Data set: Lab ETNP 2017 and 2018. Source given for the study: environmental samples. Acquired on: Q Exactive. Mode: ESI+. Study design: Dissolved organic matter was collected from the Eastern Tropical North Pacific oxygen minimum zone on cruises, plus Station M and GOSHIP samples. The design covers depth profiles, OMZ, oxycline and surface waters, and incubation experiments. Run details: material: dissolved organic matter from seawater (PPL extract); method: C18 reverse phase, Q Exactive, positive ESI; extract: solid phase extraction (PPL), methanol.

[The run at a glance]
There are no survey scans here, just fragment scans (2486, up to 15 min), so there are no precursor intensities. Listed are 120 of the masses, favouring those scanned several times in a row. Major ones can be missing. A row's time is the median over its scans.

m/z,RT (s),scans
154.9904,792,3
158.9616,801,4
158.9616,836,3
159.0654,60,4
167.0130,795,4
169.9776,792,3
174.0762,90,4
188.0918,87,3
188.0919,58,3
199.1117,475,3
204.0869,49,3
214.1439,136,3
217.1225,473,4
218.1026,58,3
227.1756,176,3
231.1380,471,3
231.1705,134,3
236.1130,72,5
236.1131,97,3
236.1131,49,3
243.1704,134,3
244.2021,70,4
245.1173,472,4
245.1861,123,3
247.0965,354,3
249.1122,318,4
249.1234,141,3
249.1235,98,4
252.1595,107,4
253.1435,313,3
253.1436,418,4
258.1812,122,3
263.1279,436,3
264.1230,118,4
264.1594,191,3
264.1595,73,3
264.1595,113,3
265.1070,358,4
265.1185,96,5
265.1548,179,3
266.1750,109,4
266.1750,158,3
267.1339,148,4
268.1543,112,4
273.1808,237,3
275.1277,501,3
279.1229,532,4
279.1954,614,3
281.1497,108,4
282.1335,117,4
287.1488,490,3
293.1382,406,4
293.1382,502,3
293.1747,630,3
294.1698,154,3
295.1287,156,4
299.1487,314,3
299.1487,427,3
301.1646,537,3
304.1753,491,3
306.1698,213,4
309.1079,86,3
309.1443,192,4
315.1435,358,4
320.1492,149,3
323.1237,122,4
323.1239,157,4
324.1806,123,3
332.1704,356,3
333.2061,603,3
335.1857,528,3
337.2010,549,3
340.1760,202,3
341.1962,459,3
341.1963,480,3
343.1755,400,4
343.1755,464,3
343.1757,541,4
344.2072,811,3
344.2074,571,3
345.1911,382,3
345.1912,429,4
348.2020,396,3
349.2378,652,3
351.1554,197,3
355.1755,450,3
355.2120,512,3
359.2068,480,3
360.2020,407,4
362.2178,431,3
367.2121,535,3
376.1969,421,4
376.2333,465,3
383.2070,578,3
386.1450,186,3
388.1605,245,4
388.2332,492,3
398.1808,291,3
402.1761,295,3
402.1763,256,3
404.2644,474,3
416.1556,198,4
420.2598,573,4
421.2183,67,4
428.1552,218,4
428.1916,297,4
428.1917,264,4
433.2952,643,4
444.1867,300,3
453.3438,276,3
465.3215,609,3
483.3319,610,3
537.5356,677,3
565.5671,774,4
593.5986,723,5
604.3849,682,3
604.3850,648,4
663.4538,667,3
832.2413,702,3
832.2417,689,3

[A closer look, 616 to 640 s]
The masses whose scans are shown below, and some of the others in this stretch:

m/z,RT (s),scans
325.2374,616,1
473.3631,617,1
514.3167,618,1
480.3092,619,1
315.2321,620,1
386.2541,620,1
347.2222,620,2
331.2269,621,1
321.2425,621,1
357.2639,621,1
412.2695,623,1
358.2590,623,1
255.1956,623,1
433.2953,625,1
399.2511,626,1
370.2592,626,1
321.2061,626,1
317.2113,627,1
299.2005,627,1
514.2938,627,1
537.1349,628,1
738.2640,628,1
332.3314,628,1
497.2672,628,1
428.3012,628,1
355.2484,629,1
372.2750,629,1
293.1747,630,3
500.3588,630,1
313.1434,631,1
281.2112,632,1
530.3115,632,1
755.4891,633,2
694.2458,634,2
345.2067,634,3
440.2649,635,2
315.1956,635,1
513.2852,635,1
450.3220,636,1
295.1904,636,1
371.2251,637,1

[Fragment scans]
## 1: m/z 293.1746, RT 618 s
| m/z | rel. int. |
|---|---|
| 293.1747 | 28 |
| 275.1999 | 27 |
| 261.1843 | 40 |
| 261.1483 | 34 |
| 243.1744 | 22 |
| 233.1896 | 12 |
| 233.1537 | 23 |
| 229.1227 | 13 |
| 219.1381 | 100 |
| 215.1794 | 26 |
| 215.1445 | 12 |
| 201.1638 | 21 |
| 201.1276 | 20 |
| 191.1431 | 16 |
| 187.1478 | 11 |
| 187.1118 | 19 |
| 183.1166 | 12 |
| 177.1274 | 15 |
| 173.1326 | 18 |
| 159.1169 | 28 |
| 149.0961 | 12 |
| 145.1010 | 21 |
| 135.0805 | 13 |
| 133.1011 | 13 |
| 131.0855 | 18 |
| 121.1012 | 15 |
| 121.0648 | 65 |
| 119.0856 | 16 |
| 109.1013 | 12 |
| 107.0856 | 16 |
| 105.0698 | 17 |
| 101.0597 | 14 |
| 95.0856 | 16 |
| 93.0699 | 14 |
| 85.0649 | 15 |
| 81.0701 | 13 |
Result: The ion is C17H25O4+.
Peak formulas, by exact mass:
- 293.1747 C17H25O4+ (precursor)
- 261.1483 C16H21O3+ loss of CH4O
- 233.1537 C15H21O2+ loss of C2H4O2
- 229.1227 C15H17O2+
- 219.1381 C14H19O2+ loss of C3H6O2
- 215.1794 C16H23+ loss of CH2O4
- 201.1638 C15H21+ loss of C2H4O4
- 201.1276 C14H17O+ loss of C3H8O3
- 191.1431 C13H19O+
- 187.1478 C14H19+
- 187.1118 C13H15O+
- 183.1166 C14H15+
- 177.1274 C12H17O+
- 173.1326 C13H17+
- 159.1169 C12H15+
- 149.0961 C10H13O+
- 135.0805 C9H11O+
- 133.1011 C10H13+
- 131.0855 C10H11+
- 121.1012 C9H13+
- 121.0648 C8H9O+
- 119.0856 C9H11+
- 109.1013 C8H13+
- 107.0856 C8H11+
- 105.0698 C8H9+
- 101.0597 C5H9O2+
- 95.0856 C7H11+
- 93.0699 C7H9+
- 85.0649 C5H9O+
- 81.0701 C6H9+

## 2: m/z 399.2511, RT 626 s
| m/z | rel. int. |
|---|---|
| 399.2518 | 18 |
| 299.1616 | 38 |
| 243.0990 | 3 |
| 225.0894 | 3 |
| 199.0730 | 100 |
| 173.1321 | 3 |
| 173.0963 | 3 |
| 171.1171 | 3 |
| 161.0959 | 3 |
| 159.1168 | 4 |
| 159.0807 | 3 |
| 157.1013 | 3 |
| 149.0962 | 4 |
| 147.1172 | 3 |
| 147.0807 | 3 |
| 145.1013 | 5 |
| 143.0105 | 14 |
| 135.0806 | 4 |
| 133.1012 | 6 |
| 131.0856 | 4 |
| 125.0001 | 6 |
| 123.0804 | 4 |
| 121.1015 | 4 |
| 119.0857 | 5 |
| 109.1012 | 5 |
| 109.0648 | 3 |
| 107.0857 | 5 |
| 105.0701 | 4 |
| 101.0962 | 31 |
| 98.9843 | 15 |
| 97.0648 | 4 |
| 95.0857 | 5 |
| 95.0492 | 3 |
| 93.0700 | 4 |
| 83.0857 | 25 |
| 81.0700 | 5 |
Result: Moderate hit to Tri(butoxyethyl)phosphate, CCCCOCCOP(=O)(OCCOCCCC)OCCOCCCC; C18H39O7P as [M+H]+. The formula is firmer than the structure.
Peak formulas, by exact mass:
- 399.2518 C18H40O7P+ (precursor)
- 299.1616 C12H28O6P+
- 243.0990 C8H20O6P+
- 225.0894 C8H18O5P+
- 199.0730 C6H16O5P+
- 143.0105 C2H8O5P+
- 125.0001 C2H6O4P+
- 101.0962 C6H13O+
- 98.9843 H4O4P+
- 83.0857 C6H11+

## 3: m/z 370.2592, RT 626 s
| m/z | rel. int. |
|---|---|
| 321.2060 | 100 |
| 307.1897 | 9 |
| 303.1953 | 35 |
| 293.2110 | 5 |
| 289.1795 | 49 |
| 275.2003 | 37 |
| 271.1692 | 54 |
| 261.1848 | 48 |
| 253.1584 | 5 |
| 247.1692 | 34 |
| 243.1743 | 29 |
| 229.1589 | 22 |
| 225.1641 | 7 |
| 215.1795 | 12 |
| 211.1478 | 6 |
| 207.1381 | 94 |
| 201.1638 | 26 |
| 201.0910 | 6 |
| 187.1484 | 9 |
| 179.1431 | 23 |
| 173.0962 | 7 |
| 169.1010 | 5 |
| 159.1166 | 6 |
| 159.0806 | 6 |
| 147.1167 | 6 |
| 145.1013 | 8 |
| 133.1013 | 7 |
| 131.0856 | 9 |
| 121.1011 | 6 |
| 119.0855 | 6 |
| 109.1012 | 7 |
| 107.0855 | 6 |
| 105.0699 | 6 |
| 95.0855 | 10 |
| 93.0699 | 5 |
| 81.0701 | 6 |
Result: C20H36NO5+; most likely C20H32O5 as [M+NH4]+. No structure assigned.
Peak formulas, by exact mass:
- 321.2060 C19H29O4+
- 307.1897 C18H27O4+
- 303.1953 C19H27O3+
- 293.2110 C18H29O3+ loss of C2H7NO2
- 289.1795 C18H25O3+
- 275.2003 C18H27O2+
- 271.1692 C18H23O2+
- 261.1848 C17H25O2+
- 253.1584 C18H21O+
- 243.1743 C17H23O+
- 225.1641 C17H21+
- 207.1381 C13H19O2+
- 201.1638 C15H21+
- 201.0910 C13H13O2+
- 187.1484 C14H19+
- 179.1431 C12H19O+
- 173.0962 C12H13O+
- 169.1010 C13H13+
- 159.1166 C12H15+
- 159.0806 C11H11O+
- 147.1167 C11H15+
- 133.1013 C10H13+
- 131.0856 C10H11+
- 121.1011 C9H13+
- 119.0855 C9H11+
- 109.1012 C8H13+
- 107.0855 C8H11+
- 105.0699 C8H9+
- 95.0855 C7H11+
- 93.0699 C7H9+
- 81.0701 C6H9+

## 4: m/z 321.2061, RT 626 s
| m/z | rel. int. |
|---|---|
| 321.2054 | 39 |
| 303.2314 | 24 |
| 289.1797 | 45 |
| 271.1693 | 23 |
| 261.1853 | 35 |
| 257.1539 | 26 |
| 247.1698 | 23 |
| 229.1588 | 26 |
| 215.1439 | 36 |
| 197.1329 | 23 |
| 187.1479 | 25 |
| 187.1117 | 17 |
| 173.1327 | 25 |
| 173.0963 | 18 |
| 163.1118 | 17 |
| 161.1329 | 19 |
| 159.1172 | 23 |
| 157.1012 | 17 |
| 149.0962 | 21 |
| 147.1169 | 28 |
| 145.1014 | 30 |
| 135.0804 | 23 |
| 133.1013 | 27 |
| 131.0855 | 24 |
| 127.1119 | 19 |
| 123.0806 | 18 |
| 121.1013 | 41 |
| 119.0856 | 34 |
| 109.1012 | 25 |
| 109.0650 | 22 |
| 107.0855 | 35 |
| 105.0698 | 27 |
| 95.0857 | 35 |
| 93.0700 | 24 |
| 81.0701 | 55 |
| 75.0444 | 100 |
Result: The ion is C19H29O4+.
Peak formulas, by exact mass:
- 321.2054 C19H29O4+ (precursor)
- 289.1797 C18H25O3+ loss of CH4O
- 271.1693 C18H23O2+
- 261.1853 C17H25O2+ loss of C2H4O2
- 257.1539 C17H21O2+
- 247.1698 C16H23O2+ loss of C3H6O2
- 229.1588 C16H21O+ loss of C3H8O3
- 215.1439 C15H19O+
- 187.1479 C14H19+
- 187.1117 C13H15O+
- 173.1327 C13H17+
- 173.0963 C12H13O+
- 163.1118 C11H15O+
- 161.1329 C12H17+
- 159.1172 C12H15+
- 157.1012 C12H13+
- 149.0962 C10H13O+
- 147.1169 C11H15+
- 135.0804 C9H11O+
- 133.1013 C10H13+
- 131.0855 C10H11+
- 127.1119 C8H15O+
- 123.0806 C8H11O+
- 121.1013 C9H13+
- 119.0856 C9H11+
- 109.1012 C8H13+
- 109.0650 C7H9O+
- 107.0855 C8H11+
- 105.0698 C8H9+
- 95.0857 C7H11+
- 93.0700 C7H9+
- 81.0701 C6H9+
- 75.0444 C3H7O2+

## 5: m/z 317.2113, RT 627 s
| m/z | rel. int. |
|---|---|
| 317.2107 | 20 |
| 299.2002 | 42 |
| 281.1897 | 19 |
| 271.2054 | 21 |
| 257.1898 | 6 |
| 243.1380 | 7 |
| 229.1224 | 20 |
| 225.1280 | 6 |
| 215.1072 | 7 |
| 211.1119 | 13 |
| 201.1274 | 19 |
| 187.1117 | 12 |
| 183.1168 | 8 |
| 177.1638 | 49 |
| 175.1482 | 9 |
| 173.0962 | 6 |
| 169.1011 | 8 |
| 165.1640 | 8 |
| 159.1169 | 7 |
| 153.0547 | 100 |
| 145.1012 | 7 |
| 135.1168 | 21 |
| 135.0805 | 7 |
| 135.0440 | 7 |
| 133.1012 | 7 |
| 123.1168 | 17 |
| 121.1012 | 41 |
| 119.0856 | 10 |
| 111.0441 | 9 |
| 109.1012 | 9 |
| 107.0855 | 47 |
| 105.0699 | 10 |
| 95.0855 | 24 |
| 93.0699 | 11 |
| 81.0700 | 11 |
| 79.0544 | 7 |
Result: The ion is C20H29O3+.
Peak formulas, by exact mass:
- 317.2107 C20H29O3+ (precursor)
- 299.2002 C20H27O2+ loss of H2O
- 281.1897 C20H25O+ loss of 2 H2O
- 271.2054 C19H27O+ loss of CH2O2
- 257.1898 C18H25O+ loss of C2H4O2
- 243.1380 C16H19O2+ loss of C4H10O
- 229.1224 C15H17O2+ loss of C5H12O
- 215.1072 C14H15O2+
- 201.1274 C14H17O+
- 187.1117 C13H15O+
- 183.1168 C14H15+
- 177.1638 C13H21+
- 175.1482 C13H19+
- 173.0962 C12H13O+
- 169.1011 C13H13+
- 165.1640 C12H21+
- 159.1169 C12H15+
- 153.0547 C8H9O3+
- 135.1168 C10H15+
- 135.0805 C9H11O+
- 135.0440 C8H7O2+
- 133.1012 C10H13+
- 123.1168 C9H15+
- 121.1012 C9H13+
- 119.0856 C9H11+
- 111.0441 C6H7O2+
- 109.1012 C8H13+
- 107.0855 C8H11+
- 105.0699 C8H9+
- 95.0855 C7H11+
- 93.0699 C7H9+
- 81.0700 C6H9+
- 79.0544 C6H7+

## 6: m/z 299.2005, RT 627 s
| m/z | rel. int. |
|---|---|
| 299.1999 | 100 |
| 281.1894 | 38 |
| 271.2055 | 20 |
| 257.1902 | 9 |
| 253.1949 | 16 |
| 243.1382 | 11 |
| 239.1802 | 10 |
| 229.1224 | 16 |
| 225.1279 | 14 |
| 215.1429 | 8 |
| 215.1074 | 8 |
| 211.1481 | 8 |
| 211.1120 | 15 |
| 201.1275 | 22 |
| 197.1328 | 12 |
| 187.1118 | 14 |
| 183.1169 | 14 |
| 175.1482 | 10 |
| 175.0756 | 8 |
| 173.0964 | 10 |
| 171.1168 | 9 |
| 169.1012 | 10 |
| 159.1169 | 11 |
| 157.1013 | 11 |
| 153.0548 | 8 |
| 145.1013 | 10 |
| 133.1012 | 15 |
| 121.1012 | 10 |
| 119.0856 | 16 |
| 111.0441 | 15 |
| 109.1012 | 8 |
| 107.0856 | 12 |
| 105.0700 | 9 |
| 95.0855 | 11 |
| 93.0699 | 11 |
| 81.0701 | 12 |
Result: The ion is C20H27O2+.
Peak formulas, by exact mass:
- 299.1999 C20H27O2+ (precursor)
- 281.1894 C20H25O+ loss of H2O
- 271.2055 C19H27O+ loss of CO
- 257.1902 C18H25O+ loss of C2H2O
- 253.1949 C19H25+ loss of CH2O2
- 243.1382 C16H19O2+ loss of C4H8
- 239.1802 C18H23+ loss of C2H4O2
- 229.1224 C15H17O2+ loss of C5H10
- 225.1279 C16H17O+ loss of C4H10O
- 215.1429 C15H19O+ loss of C5H8O
- 215.1074 C14H15O2+ loss of C6H12
- 211.1481 C16H19+ loss of C4H8O2
- 211.1120 C15H15O+ loss of C5H12O
- 201.1275 C14H17O+ loss of C6H10O
- 197.1328 C15H17+
- 187.1118 C13H15O+
- 183.1169 C14H15+
- 175.1482 C13H19+
- 175.0756 C11H11O2+
- 173.0964 C12H13O+
- 171.1168 C13H15+
- 169.1012 C13H13+
- 159.1169 C12H15+
- 157.1013 C12H13+
- 133.1012 C10H13+
- 121.1012 C9H13+
- 119.0856 C9H11+
- 111.0441 C6H7O2+
- 109.1012 C8H13+
- 107.0856 C8H11+
- 105.0700 C8H9+
- 95.0855 C7H11+
- 93.0699 C7H9+
- 81.0701 C6H9+

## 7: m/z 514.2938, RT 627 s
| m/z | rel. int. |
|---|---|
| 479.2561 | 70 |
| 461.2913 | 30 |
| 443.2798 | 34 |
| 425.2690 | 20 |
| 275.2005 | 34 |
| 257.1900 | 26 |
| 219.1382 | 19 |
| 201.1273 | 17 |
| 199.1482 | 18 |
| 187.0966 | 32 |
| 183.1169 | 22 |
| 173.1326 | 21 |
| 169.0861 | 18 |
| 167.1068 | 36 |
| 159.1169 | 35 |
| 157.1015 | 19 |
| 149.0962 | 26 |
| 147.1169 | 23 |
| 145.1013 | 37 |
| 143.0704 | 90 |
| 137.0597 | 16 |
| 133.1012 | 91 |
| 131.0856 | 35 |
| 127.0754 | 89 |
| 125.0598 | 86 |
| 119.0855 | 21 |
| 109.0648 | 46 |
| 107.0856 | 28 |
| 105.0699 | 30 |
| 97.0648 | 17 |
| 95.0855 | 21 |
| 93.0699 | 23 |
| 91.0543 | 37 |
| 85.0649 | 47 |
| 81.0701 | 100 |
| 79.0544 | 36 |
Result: Neutral losses: H2O + NH3 to 479.2561. Formula candidates: C26H45NO7P+, score 0.57. Top candidate: [M+H]+ of C26H44NO7P. Assuming C26H45NO7P+: assigned product ions: 479.2561 C26H40O6P+, 275.2005 C18H27O2+, 257.1900 C18H25O+, 219.1382 C14H19O2+, 201.1273 C14H17O+, 199.1482 C15H19+, 187.0966 C9H15O4+, 183.1169 C14H15+, 173.1326 C13H17+, 169.0861 C9H13O3+, 167.1068 C10H15O2+, 159.1169 C12H15+, 157.1015 C12H13+, 149.0962 C10H13O+, 147.1169 C11H15+, 143.0704 C7H11O3+, 137.0597 C8H9O2+, 133.1012 C10H13+, 131.0856 C10H11+, 127.0754 C7H11O2+, 125.0598 C7H9O2+, 119.0855 C9H11+, 109.0648 C7H9O+, 107.0856 C8H11+, 105.0699 C8H9+, 97.0648 C6H9O+, 95.0855 C7H11+, 93.0699 C7H9+, 91.0543 C7H7+, 85.0649 C5H9O+, 81.0701 C6H9+, 79.0544 C6H7+.

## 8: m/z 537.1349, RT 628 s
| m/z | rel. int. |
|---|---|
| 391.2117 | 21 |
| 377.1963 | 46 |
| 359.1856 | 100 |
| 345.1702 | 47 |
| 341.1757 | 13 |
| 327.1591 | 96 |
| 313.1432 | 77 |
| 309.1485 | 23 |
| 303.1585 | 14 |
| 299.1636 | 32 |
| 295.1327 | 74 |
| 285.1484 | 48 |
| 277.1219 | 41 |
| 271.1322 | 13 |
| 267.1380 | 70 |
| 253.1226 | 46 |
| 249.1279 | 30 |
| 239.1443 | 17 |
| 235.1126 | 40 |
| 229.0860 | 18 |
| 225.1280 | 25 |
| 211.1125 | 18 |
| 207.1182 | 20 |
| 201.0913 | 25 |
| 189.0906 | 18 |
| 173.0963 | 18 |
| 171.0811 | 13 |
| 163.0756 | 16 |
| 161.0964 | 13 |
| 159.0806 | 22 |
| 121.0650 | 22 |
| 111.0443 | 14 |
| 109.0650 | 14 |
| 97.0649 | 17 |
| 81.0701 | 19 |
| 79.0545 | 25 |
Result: Low-mass fragments fit 121.0650 C8H9O+, 111.0443 C6H7O2+, 109.0650 C7H9O+, 97.0649 C6H9O+, 81.0701 C6H9+, 79.0545 C6H7+.

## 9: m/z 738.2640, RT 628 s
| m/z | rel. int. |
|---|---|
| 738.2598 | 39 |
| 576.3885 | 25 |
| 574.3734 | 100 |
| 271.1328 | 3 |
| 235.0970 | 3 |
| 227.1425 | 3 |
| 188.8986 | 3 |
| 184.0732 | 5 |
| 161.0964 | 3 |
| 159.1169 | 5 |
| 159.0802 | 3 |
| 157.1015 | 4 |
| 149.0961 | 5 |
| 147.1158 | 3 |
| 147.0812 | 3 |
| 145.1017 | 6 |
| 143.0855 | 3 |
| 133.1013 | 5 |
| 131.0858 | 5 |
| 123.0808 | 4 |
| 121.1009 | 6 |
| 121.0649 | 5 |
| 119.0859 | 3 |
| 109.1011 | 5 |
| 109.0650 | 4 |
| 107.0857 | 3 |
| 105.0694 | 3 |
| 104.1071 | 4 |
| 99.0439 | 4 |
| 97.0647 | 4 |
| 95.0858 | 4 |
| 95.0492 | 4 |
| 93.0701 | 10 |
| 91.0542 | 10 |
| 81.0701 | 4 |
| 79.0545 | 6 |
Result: Low-mass fragments fit 149.0961 C10H13O+, 131.0858 C10H11+, 121.1009 C9H13+, 121.0649 C8H9O+, 109.1011 C8H13+, 93.0701 C7H9+, 91.0542 C7H7+, 79.0545 C6H7+.

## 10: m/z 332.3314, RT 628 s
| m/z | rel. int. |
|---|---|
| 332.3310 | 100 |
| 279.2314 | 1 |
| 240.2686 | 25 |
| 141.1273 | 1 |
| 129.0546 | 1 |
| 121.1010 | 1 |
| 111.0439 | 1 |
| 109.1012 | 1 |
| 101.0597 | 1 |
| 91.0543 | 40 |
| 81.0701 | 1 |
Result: Benzyl-dimethyl-tetradecylammonium, CCCCCCCCCCCCCC[N+](C)(C)Cc1ccccc1 or a close isomer (C23H42N, [M]+). Class: Benzene and substituted derivatives.
Peak formulas, by exact mass:
- 332.3310 C23H42N+ (precursor)
- 240.2686 C16H34N+ loss of C7H8
- 91.0543 C7H7+

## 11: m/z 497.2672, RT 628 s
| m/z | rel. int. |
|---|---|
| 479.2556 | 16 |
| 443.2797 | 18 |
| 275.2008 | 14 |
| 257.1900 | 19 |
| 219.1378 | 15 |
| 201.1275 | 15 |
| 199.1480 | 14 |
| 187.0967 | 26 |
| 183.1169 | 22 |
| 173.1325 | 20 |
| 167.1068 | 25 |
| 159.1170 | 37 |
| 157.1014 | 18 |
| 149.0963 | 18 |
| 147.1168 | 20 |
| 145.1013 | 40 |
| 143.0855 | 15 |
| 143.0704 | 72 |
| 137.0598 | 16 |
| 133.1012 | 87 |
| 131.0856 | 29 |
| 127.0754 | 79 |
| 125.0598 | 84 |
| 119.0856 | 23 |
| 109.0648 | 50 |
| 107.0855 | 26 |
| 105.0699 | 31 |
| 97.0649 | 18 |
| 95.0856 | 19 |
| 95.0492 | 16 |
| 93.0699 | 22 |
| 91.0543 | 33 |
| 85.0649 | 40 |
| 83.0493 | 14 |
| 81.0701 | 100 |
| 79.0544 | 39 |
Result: Neutral losses: H2O to 479.2556. Formula candidates: C26H42O7P+, score 0.66; C33H37O4+, score 0.23. Top candidate: [M+H]+ of C26H41O7P. Assuming C26H42O7P+: fragments: 479.2556 C26H40O6P+, 275.2008 C18H27O2+, 257.1900 C18H25O+, 219.1378 C14H19O2+, 201.1275 C14H17O+, 199.1480 C15H19+, 187.0967 C9H15O4+, 183.1169 C14H15+, 173.1325 C13H17+, 167.1068 C10H15O2+, 159.1170 C12H15+, 157.1014 C12H13+, 149.0963 C10H13O+, 147.1168 C11H15+, 143.0855 C11H11+, 143.0704 C7H11O3+, 137.0598 C8H9O2+, 133.1012 C10H13+, 131.0856 C10H11+, 127.0754 C7H11O2+, 125.0598 C7H9O2+, 119.0856 C9H11+, 109.0648 C7H9O+, 107.0855 C8H11+, 105.0699 C8H9+, 97.0649 C6H9O+, 95.0856 C7H11+, 95.0492 C6H7O+, 93.0699 C7H9+, 91.0543 C7H7+, 85.0649 C5H9O+, 83.0493 C5H7O+, 81.0701 C6H9+, 79.0544 C6H7+.

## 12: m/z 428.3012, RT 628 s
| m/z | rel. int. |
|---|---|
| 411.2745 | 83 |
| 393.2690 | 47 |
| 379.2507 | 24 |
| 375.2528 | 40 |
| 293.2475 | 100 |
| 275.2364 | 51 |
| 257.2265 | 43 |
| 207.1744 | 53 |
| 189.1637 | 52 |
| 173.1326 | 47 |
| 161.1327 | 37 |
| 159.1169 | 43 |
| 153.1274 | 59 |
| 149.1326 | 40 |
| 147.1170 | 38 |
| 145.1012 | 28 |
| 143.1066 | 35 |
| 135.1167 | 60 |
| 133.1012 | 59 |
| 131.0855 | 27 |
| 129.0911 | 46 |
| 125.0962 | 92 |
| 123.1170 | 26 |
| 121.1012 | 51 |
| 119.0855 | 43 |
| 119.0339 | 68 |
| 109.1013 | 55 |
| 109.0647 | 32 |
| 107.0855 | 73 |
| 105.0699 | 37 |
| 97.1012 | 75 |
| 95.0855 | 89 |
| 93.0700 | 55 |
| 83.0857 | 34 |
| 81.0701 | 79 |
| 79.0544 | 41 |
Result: C23H42NO6+; most likely C23H38O6 as [M+NH4]+. No structure assigned.
Peak formulas, by exact mass:
- 411.2745 C23H39O6+ loss of NH3
- 375.2528 C23H35O4+ loss of 2 H2O + NH3
- 293.2475 C19H33O2+
- 275.2364 C19H31O+
- 207.1744 C14H23O+
- 189.1637 C14H21+
- 173.1326 C13H17+
- 161.1327 C12H17+
- 159.1169 C12H15+
- 153.1274 C10H17O+
- 149.1326 C11H17+
- 147.1170 C11H15+
- 143.1066 C8H15O2+
- 135.1167 C10H15+
- 133.1012 C10H13+
- 131.0855 C10H11+
- 129.0911 C7H13O2+
- 125.0962 C8H13O+
- 123.1170 C9H15+
- 121.1012 C9H13+
- 119.0855 C9H11+
- 119.0339 C4H7O4+
- 109.1013 C8H13+
- 109.0647 C7H9O+
- 107.0855 C8H11+
- 105.0699 C8H9+
- 97.1012 C7H13+
- 95.0855 C7H11+
- 93.0700 C7H9+
- 83.0857 C6H11+
- 81.0701 C6H9+
- 79.0544 C6H7+

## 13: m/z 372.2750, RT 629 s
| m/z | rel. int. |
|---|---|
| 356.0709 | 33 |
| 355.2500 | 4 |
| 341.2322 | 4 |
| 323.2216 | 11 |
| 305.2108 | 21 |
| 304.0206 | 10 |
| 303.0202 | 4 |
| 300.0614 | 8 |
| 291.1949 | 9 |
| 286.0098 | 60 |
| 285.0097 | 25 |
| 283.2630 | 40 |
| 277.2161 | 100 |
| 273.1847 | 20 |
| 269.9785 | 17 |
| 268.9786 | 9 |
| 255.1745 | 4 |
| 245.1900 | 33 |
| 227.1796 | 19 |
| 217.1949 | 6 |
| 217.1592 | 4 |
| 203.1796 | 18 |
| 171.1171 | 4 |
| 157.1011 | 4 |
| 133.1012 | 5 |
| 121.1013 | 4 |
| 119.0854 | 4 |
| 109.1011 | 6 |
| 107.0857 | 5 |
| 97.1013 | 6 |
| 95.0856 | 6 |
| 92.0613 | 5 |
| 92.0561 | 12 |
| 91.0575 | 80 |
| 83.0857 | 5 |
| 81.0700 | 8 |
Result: Ion formula probably C20H38NO5+.
Peak formulas, by exact mass:
- 323.2216 C19H31O4+
- 305.2108 C19H29O3+
- 291.1949 C18H27O3+
- 283.2630 C18H35O2+ loss of C2H3NO3
- 277.2161 C18H29O2+
- 273.1847 C18H25O2+
- 245.1900 C17H25O+
- 227.1796 C17H23+
- 203.1796 C15H23+
- 171.1171 C13H15+
- 133.1012 C10H13+
- 121.1013 C9H13+
- 109.1011 C8H13+
- 107.0857 C8H11+
- 97.1013 C7H13+
- 95.0856 C7H11+
- 83.0857 C6H11+
- 81.0700 C6H9+

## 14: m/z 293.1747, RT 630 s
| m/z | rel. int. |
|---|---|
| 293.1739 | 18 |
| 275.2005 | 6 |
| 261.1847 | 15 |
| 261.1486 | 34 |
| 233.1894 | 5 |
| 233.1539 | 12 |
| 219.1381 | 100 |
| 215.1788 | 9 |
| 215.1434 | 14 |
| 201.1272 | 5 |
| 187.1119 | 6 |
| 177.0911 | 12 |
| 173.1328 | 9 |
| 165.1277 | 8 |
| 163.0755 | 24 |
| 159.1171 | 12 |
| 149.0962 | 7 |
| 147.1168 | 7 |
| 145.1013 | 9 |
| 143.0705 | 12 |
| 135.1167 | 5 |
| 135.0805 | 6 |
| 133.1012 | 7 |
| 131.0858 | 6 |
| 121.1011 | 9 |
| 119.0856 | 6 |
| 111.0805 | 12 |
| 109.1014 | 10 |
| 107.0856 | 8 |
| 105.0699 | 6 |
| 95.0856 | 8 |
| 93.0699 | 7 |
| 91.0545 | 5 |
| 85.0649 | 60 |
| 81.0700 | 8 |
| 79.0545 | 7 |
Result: The ion is C17H25O4+.
Peak formulas, by exact mass:
- 293.1739 C17H25O4+ (precursor)
- 261.1486 C16H21O3+ loss of CH4O
- 233.1539 C15H21O2+ loss of C2H4O2
- 219.1381 C14H19O2+ loss of C3H6O2
- 215.1788 C16H23+ loss of CH2O4
- 215.1434 C15H19O+ loss of C2H6O3
- 201.1272 C14H17O+ loss of C3H8O3
- 187.1119 C13H15O+
- 177.0911 C11H13O2+
- 173.1328 C13H17+
- 165.1277 C11H17O+
- 163.0755 C10H11O2+
- 159.1171 C12H15+
- 149.0962 C10H13O+
- 147.1168 C11H15+
- 143.0705 C7H11O3+
- 135.1167 C10H15+
- 135.0805 C9H11O+
- 133.1012 C10H13+
- 131.0858 C10H11+
- 121.1011 C9H13+
- 119.0856 C9H11+
- 111.0805 C7H11O+
- 109.1014 C8H13+
- 107.0856 C8H11+
- 105.0699 C8H9+
- 95.0856 C7H11+
- 93.0699 C7H9+
- 91.0545 C7H7+
- 85.0649 C5H9O+
- 81.0700 C6H9+
- 79.0545 C6H7+

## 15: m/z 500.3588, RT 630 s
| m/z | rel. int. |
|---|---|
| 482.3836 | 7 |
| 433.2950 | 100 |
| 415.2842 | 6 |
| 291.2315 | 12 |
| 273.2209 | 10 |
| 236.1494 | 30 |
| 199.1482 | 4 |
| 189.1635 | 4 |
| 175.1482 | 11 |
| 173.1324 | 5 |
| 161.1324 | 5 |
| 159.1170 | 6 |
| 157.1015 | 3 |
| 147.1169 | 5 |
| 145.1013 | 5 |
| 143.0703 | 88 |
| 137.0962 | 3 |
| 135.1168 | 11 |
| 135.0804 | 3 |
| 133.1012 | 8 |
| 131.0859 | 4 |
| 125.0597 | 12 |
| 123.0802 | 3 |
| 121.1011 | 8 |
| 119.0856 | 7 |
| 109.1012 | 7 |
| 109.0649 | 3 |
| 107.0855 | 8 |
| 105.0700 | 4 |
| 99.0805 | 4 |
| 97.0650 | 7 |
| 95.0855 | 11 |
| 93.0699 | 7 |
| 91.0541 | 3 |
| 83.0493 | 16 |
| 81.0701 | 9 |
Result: The ion is C27H50NO7+.
Peak formulas, by exact mass:
- 433.2950 C26H41O5+
- 415.2842 C26H39O4+
- 291.2315 C19H31O2+
- 273.2209 C19H29O+
- 236.1494 C10H22NO5+
- 199.1482 C15H19+
- 175.1482 C13H19+
- 173.1324 C13H17+
- 161.1324 C12H17+
- 159.1170 C12H15+
- 147.1169 C11H15+
- 143.0703 C7H11O3+
- 135.1168 C10H15+
- 133.1012 C10H13+
- 125.0597 C7H9O2+
- 121.1011 C9H13+
- 119.0856 C9H11+
- 109.1012 C8H13+
- 107.0855 C8H11+
- 97.0650 C6H9O+
- 95.0855 C7H11+
- 93.0699 C7H9+
- 83.0493 C5H7O+
- 81.0701 C6H9+

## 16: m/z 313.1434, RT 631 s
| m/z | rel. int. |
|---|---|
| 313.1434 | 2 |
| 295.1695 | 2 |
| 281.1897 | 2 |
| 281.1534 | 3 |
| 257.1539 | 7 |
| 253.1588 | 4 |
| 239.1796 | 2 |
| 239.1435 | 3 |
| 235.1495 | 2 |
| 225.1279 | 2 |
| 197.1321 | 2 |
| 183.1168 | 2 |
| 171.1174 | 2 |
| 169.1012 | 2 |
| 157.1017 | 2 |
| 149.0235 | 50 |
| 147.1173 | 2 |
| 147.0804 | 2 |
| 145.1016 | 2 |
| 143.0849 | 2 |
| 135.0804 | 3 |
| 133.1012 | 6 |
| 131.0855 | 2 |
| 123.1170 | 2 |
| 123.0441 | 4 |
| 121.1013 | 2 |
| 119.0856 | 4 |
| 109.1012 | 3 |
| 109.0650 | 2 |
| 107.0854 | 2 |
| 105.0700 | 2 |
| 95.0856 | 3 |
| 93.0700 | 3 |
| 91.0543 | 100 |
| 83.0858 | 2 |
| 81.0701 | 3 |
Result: The ion is C19H21O4+. Class: Benzene and substituted derivatives.
Peak formulas, by exact mass:
- 313.1434 C19H21O4+ (precursor)
- 257.1539 C17H21O2+ loss of C2O2
- 149.0235 C8H5O3+
- 133.1012 C10H13+
- 123.0441 C7H7O2+
- 91.0543 C7H7+

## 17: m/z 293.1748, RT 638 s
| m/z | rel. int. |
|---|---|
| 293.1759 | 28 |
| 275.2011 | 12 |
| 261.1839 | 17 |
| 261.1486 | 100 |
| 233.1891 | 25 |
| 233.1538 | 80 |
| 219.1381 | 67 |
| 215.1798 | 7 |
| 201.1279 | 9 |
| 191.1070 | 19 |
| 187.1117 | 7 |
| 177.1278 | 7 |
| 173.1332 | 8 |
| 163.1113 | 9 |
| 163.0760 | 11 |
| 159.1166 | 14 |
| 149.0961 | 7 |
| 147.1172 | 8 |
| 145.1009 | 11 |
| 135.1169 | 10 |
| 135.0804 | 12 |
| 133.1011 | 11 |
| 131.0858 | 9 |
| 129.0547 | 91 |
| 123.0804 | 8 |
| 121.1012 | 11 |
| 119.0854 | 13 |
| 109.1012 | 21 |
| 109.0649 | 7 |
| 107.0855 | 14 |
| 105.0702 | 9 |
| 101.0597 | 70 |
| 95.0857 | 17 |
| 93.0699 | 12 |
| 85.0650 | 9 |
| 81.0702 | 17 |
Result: C17H25O4+; most likely C17H24O4 as [M+H]+. No structure assigned.
Chance of each structure for C17H24O4 [M+H]+:
- COC(=O)CCCC(=O)c1cc(C(C)C)c(OC)cc1C (0.11)
- methyl 5-(4-ethoxy-2,3,6-trimethylphenyl)-5-oxopentanoate, CCOc1cc(C)c(C(=O)CCCC(=O)OC)c(C)c1C (0.06)
- not listed (0.83)
Peak formulas, by exact mass:
- 293.1759 C17H25O4+ (precursor)
- 261.1486 C16H21O3+ loss of CH4O
- 233.1538 C15H21O2+ loss of C2H4O2
- 219.1381 C14H19O2+ loss of C3H6O2
- 215.1798 C16H23+ loss of CH2O4
- 201.1279 C14H17O+ loss of C3H8O3
- 191.1070 C12H15O2+
- 187.1117 C13H15O+
- 177.1278 C12H17O+
- 173.1332 C13H17+
- 163.1113 C11H15O+
- 163.0760 C10H11O2+
- 159.1166 C12H15+
- 149.0961 C10H13O+
- 147.1172 C11H15+
- 135.1169 C10H15+
- 135.0804 C9H11O+
- 133.1011 C10H13+
- 131.0858 C10H11+
- 129.0547 C6H9O3+
- 123.0804 C8H11O+
- 121.1012 C9H13+
- 119.0854 C9H11+
- 109.1012 C8H13+
- 109.0649 C7H9O+
- 107.0855 C8H11+
- 105.0702 C8H9+
- 101.0597 C5H9O2+
- 95.0857 C7H11+
- 93.0699 C7H9+
- 85.0650 C5H9O+
- 81.0702 C6H9+

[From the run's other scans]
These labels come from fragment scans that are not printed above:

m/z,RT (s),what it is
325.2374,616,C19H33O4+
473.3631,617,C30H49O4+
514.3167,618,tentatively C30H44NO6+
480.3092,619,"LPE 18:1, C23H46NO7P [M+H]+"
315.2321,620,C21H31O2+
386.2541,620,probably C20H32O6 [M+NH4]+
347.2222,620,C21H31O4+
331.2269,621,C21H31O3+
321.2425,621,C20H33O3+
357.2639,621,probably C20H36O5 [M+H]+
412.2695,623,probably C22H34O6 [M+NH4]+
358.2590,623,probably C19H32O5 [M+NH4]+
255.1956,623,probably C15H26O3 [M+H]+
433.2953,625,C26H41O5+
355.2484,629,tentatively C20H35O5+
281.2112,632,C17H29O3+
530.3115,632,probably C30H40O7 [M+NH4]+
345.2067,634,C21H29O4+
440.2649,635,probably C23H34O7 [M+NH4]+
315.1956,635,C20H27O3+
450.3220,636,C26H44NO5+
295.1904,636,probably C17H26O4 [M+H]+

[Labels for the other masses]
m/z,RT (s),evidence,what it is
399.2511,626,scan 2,"tentatively Tri(butoxyethyl)phosphate or an isomer, C18H39O7P [M+H]+, usually a lab contaminant"
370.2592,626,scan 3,probably C20H32O5 [M+NH4]+
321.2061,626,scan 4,C19H29O4+
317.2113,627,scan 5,C20H29O3+
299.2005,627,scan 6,C20H27O2+
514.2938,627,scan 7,unknown
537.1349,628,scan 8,unknown
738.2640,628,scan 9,unknown
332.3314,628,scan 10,"Benzyl-dimethyl-tetradecylammonium or an isomer, C23H42N [M]+, usually a lab contaminant"
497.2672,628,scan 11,unknown
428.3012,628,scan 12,probably C23H38O6 [M+NH4]+
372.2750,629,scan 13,tentatively C20H38NO5+
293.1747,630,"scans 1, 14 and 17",probably C17H24O4 [M+H]+
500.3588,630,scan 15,C27H50NO7+
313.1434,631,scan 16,C19H21O4+
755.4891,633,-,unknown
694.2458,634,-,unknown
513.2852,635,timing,probably [M+H]+ of the molecule that gives 530.3115 (C30H40O7)
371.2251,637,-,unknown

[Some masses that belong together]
- At 632 s, 2 masses probably come from one molecule, C30H40O7: 530.3115 [M+NH4]+ and 513.2852 [M+H]+.